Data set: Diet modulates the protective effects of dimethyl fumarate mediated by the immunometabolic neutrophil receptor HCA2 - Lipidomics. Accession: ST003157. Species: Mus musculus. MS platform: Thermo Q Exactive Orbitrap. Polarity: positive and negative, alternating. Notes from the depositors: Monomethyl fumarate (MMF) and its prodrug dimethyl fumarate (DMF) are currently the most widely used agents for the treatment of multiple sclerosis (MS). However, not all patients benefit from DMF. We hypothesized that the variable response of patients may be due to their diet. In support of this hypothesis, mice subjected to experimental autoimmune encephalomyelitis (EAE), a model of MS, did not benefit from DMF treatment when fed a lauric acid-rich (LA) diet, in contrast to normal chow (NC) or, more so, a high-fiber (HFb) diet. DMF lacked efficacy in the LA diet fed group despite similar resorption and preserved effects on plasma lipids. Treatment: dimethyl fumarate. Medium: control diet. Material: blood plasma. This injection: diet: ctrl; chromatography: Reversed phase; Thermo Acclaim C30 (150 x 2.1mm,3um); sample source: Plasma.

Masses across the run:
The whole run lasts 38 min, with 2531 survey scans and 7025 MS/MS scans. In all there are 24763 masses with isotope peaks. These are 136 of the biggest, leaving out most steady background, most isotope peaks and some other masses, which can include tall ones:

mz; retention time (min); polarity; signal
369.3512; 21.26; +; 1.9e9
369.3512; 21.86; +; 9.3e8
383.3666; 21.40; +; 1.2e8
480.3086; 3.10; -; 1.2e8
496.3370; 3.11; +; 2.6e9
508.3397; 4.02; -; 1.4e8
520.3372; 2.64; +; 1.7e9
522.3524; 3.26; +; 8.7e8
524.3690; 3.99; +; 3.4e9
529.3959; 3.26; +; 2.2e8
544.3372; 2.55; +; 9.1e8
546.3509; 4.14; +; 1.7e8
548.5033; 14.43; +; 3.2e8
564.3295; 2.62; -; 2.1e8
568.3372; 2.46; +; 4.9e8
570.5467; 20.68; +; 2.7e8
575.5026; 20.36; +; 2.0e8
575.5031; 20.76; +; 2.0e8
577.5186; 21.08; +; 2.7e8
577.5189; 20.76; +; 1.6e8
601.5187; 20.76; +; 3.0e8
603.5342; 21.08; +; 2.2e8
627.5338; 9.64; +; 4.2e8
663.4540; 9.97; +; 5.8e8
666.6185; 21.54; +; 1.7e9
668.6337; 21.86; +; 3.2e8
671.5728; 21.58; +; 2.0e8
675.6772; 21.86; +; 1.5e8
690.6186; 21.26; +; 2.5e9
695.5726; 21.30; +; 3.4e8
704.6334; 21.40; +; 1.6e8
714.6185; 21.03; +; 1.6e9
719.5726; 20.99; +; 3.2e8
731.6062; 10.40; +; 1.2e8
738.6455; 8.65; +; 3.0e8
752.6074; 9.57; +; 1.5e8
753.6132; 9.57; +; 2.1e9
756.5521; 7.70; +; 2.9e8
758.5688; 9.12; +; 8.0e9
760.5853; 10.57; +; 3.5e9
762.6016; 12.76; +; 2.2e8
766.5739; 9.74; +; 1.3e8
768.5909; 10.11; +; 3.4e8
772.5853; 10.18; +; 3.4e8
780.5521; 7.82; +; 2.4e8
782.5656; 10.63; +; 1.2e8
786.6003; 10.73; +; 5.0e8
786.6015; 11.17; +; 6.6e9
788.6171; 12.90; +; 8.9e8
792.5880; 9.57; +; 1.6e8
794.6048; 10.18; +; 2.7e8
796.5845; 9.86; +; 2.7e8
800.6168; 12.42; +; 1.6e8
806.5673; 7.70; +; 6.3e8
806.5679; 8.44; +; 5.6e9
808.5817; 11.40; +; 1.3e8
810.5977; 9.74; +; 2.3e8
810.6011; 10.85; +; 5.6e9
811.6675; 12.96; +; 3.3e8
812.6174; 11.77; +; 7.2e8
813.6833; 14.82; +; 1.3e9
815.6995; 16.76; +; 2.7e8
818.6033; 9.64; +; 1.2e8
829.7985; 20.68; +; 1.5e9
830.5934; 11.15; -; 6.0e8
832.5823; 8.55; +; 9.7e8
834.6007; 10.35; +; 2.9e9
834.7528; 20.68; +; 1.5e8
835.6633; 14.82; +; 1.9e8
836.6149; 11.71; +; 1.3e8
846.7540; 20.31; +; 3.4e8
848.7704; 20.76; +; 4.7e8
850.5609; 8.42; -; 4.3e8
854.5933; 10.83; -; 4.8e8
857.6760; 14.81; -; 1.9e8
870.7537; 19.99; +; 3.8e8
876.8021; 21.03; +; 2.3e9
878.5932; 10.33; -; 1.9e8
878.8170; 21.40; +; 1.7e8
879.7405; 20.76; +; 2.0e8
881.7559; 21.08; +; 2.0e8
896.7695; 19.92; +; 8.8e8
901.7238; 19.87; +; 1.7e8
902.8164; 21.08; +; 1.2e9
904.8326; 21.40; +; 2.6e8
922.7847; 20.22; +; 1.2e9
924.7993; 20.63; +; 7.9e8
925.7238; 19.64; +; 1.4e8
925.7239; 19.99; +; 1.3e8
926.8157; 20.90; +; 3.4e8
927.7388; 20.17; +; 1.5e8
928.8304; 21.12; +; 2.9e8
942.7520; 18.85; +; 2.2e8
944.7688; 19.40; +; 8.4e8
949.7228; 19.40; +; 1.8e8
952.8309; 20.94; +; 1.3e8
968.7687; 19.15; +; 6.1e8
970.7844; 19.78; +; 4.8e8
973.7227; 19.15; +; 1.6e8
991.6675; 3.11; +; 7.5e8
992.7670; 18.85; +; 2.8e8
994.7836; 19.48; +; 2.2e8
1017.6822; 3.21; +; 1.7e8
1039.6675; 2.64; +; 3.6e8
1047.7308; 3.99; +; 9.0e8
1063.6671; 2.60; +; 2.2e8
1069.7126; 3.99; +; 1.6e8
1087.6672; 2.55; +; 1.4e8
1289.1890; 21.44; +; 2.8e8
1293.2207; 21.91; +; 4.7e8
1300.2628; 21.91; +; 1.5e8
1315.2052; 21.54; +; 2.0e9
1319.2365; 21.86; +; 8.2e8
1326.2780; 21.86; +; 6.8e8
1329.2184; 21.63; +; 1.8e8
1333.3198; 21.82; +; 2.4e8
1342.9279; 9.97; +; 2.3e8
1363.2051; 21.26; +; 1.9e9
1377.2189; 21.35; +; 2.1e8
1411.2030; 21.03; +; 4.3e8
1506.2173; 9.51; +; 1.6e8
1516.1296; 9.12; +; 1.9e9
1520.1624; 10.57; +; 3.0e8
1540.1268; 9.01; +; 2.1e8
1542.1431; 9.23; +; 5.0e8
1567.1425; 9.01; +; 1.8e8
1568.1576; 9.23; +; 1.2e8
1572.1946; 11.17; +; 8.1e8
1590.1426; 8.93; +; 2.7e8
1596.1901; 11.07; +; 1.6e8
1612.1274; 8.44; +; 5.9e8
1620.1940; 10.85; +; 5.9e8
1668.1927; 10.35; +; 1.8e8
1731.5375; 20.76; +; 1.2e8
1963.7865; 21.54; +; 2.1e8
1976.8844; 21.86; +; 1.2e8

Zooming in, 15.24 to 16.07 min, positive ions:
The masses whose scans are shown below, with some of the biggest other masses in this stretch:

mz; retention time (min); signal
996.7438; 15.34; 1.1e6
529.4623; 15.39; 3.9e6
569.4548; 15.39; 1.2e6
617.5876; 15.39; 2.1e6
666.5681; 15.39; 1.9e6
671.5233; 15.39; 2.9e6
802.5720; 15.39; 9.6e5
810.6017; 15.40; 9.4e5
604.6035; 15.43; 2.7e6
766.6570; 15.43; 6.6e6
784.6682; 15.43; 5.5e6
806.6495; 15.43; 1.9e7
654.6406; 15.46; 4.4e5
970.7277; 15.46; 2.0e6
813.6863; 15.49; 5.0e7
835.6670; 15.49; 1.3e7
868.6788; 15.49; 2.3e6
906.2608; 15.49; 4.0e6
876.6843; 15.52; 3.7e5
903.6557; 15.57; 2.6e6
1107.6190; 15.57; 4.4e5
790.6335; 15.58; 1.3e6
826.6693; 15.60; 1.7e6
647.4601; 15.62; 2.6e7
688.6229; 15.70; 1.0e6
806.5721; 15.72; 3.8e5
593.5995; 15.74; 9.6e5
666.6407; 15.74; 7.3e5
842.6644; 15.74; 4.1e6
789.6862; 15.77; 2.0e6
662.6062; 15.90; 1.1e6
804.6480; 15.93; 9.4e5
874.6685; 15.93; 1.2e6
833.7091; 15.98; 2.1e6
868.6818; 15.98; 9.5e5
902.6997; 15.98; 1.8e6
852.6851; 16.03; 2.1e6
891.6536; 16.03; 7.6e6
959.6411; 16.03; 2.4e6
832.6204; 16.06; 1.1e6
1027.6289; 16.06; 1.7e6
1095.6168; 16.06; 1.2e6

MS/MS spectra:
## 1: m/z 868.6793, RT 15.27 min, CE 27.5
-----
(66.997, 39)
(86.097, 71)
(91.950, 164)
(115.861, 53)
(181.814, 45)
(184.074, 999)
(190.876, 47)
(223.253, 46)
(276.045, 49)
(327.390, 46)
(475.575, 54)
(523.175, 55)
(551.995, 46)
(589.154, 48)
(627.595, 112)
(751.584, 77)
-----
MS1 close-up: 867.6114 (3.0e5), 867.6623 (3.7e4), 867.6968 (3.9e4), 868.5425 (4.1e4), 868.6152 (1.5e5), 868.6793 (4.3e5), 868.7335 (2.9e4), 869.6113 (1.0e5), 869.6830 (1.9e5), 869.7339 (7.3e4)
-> Fragments: 751.584 C48H80O4P+, 627.595 C39H79O5+, 184.074 C5H15NO4P+. PC 42:3, C50H94NO8P, [M+H]+; phosphatidylcholine by its class-specific fragments. Only the total of carbons and double bonds is known.

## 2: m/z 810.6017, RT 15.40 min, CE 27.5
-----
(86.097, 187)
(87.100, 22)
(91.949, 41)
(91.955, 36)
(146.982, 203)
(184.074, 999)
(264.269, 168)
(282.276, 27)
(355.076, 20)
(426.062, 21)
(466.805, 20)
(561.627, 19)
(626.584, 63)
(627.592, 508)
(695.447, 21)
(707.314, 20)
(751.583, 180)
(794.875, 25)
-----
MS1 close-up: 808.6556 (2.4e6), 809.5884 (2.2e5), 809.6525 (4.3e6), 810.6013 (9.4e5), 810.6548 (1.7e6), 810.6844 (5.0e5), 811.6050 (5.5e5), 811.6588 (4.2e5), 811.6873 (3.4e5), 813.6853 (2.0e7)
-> Assigned product ions: 627.592 C39H79O5+, 184.074 C5H15NO4P+. Likely formula C46H84NO8P ([M+H]+, ion C46H85NO8P+). Likely class: Glycerophospholipids.

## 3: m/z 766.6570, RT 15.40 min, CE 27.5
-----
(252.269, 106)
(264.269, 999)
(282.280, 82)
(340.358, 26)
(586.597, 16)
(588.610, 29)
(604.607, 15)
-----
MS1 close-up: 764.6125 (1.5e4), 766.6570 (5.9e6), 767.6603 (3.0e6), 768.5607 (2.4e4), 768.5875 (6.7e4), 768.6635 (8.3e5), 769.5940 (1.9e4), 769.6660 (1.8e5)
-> Peaks explained: 282.280 C18H36NO+, 264.269 C18H34N+, 252.269 C17H34N+. Likely formula C46H89NO8 ([M+H-H2O]+, ion C46H88NO7+). Likely class: Sphingolipids.

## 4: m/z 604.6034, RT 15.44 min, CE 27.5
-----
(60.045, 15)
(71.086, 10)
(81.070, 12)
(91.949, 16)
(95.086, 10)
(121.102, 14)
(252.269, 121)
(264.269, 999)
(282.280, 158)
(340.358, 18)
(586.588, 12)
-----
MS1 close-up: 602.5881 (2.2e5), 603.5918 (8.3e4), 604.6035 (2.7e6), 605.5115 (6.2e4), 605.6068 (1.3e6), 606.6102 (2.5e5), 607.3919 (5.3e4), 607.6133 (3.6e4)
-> Fragment formulas: 282.280 C18H36NO+, 264.269 C18H34N+, 252.269 C17H34N+. [M+H-H2O]+ of Cer 18:1;O2/22:0, C40H79NO3 (rule-based lipid annotation). Double-bond positions are not determined.

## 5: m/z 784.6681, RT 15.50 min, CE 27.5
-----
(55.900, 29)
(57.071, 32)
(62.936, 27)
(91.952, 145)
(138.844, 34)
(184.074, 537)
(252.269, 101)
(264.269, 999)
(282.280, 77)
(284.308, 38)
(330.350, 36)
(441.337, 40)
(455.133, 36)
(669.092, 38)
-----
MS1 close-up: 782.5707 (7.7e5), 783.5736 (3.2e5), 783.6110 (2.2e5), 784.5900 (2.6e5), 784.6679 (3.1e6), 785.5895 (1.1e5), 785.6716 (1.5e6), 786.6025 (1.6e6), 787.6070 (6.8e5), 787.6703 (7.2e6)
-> Fragments: 282.280 C18H36NO+, 264.269 C18H34N+, 252.269 C17H34N+. [M+H]+ of HexCer 18:1;O2/22:0, C46H89NO8 (rule-based lipid annotation).

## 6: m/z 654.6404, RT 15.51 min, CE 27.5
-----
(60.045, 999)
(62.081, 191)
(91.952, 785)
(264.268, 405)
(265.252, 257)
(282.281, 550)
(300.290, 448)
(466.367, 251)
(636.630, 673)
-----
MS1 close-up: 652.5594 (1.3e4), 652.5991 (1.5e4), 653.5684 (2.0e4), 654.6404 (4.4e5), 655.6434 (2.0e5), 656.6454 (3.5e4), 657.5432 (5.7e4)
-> Assigned ions: 636.630 C41H82NO3+, 282.281 C18H36NO+, 60.045 C2H6NO+. Likely formula C41H83NO4 ([M+H]+, ion C41H84NO4+). Likely class: Sphingolipids.

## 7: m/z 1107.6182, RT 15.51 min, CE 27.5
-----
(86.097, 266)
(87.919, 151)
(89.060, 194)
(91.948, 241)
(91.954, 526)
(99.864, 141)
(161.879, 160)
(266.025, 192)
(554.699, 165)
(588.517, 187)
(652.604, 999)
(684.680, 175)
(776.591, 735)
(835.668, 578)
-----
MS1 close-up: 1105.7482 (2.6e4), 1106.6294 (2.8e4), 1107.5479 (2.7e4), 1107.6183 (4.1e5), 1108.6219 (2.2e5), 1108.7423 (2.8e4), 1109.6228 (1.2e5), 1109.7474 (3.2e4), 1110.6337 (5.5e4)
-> Fragments with one fitting formula: 89.060 C4H9O2+, 86.097 C5H12N+. No formula scored well. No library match.

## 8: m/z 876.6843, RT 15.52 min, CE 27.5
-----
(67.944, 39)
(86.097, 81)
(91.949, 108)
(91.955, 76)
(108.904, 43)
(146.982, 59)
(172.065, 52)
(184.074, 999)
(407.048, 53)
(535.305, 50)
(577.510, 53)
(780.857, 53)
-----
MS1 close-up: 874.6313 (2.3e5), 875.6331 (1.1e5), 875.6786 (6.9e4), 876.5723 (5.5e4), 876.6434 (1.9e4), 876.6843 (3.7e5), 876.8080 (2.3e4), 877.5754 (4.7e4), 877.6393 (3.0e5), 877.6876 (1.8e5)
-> Peaks explained: 184.074 C5H15NO4P+, 86.097 C5H12N+. Likely formula C52H94NO7P ([M+H]+, ion C52H95NO7P+). Likely class: Glycerophospholipids.

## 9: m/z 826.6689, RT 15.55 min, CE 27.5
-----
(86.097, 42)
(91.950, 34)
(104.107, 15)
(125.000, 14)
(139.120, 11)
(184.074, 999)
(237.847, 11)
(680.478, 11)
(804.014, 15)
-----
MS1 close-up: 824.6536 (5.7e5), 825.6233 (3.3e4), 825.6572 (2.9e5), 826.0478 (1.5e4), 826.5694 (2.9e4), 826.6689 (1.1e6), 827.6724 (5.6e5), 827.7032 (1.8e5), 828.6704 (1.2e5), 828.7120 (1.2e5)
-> Peaks explained: 184.074 C5H15NO4P+, 86.097 C5H12N+. Level 3: PC O-40:3 | C48H92NO7P | [M+H]+. Only the total of carbons and double bonds is known.

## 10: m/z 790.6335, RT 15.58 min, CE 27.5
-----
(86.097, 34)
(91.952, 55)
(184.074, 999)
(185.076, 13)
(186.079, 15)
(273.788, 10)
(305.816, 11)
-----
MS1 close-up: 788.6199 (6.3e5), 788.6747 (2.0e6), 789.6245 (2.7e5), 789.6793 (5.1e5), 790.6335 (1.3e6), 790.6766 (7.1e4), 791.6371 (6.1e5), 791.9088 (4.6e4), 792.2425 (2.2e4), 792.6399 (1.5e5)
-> Fragments are those of a phosphatidylcholine. Mass fits PC 36:0, C44H88NO8P, as [M+H]+. Sum composition; the individual chains are not resolved.

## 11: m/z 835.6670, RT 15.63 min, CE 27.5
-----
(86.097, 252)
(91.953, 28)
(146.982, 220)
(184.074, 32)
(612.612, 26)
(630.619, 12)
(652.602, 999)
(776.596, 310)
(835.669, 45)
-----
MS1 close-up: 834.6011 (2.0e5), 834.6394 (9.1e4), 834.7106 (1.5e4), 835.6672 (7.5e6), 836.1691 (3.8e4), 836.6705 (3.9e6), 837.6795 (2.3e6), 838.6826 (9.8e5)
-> Peaks explained: 776.596 C44H84NNaO6P+, 146.982 C2H5NaO4P+, 86.097 C5H12N+. [M+Na]+ of SM 42:2;O2, C47H93N2O6P.

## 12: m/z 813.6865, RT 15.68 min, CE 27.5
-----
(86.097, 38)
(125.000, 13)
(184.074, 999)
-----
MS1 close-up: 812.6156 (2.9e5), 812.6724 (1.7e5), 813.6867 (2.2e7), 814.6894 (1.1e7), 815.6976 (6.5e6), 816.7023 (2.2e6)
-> Comes out with scan 11, and the two masses fit one molecule, C47H93N2O6P, as [M+Na]+ there and [M+H]+ here. That would make the ion C47H94N2O6P+.

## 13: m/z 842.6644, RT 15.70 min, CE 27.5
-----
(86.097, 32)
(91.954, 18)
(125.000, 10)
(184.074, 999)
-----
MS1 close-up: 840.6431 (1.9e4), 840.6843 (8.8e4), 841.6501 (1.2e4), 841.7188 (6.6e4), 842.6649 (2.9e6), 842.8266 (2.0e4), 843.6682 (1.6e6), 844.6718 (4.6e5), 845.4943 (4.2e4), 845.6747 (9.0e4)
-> Likely formula C48H92NO8P ([M+H]+, ion C48H93NO8P+). Likely class: Glycerophospholipids.

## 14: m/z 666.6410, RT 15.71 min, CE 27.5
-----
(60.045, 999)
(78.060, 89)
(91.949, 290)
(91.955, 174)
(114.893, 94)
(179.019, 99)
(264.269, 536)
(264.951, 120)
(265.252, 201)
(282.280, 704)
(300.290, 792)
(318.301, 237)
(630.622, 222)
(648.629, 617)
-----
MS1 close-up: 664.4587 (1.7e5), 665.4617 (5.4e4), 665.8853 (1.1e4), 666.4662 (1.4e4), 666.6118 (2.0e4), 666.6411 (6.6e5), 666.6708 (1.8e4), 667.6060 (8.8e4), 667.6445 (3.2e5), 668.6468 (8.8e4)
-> Assigned product ions: 648.629 C42H82NO3+, 318.301 C18H40NO3+, 300.290 C18H38NO2+, 282.280 C18H36NO+, 264.269 C18H34N+, 60.045 C2H6NO+. Likely formula C42H83NO4 ([M+H]+, ion C42H84NO4+).

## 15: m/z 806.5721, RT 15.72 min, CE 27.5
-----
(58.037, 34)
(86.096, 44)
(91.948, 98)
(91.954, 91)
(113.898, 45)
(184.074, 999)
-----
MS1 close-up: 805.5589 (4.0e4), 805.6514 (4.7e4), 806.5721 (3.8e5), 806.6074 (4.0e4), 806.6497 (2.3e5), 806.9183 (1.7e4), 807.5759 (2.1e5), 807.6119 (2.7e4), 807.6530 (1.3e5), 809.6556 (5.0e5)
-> Fragments: 184.074 C5H15NO4P+, 86.096 C5H12N+. PC 38:6, C46H80NO8P, [M+H]+; phosphatidylcholine by its class-specific fragments. Only the total of carbons and double bonds is known.

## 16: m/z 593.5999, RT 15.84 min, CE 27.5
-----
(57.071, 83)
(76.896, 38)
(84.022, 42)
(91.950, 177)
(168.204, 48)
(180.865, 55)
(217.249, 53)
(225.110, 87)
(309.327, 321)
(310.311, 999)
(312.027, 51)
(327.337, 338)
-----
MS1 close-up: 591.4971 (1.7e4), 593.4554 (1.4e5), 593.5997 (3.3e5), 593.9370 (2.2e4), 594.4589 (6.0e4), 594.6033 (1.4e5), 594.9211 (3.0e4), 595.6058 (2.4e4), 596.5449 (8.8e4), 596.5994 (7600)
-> Fragment formulas: 327.337 C20H43N2O+, 310.311 C20H40NO+, 309.327 C20H41N2+, 57.071 C4H9+. Likely CCCCCCCCCCCCCCCCCC(=O)NCCNC(=O)CCCCCCCCCCCCCCCCC or a close isomer (C38H76N2O2, [M+H]+).

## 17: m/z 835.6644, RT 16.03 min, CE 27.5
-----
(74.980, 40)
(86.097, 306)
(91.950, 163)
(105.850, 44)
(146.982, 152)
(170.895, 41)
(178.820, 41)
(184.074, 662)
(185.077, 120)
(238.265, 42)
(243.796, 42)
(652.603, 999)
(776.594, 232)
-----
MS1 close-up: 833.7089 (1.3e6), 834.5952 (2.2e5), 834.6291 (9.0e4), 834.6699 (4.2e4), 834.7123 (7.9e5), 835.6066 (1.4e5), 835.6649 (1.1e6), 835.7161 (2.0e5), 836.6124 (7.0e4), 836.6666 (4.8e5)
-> Peaks explained: 776.594 C44H84NNaO6P+, 146.982 C2H5NaO4P+, 86.097 C5H12N+. Likely formula C47H93N2O6P ([M+Na]+, ion C47H93N2NaO6P+). Likely class: Sphingolipids.

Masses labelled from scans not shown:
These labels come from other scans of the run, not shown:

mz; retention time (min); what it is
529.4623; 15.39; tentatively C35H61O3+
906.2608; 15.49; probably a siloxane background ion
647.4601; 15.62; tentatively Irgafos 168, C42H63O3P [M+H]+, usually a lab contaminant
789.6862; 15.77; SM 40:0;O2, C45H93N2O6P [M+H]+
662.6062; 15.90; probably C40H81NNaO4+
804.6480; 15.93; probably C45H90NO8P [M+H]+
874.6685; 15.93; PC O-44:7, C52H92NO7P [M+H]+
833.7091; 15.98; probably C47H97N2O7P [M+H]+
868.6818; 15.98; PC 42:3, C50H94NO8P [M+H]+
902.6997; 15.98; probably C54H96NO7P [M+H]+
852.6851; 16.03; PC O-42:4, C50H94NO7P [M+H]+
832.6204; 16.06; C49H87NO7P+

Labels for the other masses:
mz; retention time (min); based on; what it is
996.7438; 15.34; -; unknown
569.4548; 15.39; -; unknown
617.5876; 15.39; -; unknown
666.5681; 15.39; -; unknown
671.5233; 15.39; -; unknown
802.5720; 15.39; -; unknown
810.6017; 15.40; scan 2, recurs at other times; probably C46H84NO8P [M+H]+ (perhaps background, or a peak's tail)
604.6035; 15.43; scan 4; Cer 18:1;O2/22:0, C40H79NO3 [M+H-H2O]+
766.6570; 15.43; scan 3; probably C46H89NO8 [M+H-H2O]+
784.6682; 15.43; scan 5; HexCer 18:1;O2/22:0, C46H89NO8 [M+H]+
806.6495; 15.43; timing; probably [M+Na]+ of the molecule that gives 784.6682 (HexCer 18:1;O2/22:0)
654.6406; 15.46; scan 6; probably C41H83NO4 [M+H]+
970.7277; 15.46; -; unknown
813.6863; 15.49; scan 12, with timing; probably [M+H]+ of the molecule that gives 835.6670 (SM 42:2;O2)
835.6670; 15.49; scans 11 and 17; SM 42:2;O2, C47H93N2O6P [M+Na]+
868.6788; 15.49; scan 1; PC 42:3, C50H94NO8P [M+H]+
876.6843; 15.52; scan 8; probably C52H94NO7P [M+H]+
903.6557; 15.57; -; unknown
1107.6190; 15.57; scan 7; unknown
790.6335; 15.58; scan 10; PC 36:0, C44H88NO8P [M+H]+
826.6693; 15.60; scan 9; PC O-40:3, C48H92NO7P [M+H]+
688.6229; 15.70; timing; probably [M+Na]+ of the molecule that gives 666.6407 (C42H83NO4)
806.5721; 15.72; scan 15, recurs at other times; PC 38:6, C46H80NO8P [M+H]+ (perhaps background, or a peak's tail)
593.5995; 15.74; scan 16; likely CCCCCCCCCCCCCCCCCC(=O)NCCNC(=O)CCCCCCCCCCCCCCCCC or an isomer, C38H76N2O2 [M+H]+, usually a lab contaminant
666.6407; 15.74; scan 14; probably C42H83NO4 [M+H]+
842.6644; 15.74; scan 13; probably C48H92NO8P [M+H]+
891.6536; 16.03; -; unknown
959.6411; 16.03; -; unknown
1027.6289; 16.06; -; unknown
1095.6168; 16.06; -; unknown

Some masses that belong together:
- At 15.43 min, 2 masses probably come from one molecule, HexCer 18:1;O2/22:0 (C46H89NO8): 784.6682 [M+H]+ and 806.6495 [M+Na]+.
- At 15.49 min, 2 masses probably come from one molecule, SM 42:2;O2 (C47H93N2O6P): 835.6670 [M+Na]+ and 813.6863 [M+H]+.
- At 15.74 min, 2 masses probably come from one molecule, C42H83NO4: 666.6407 [M+H]+ and 688.6229 [M+Na]+.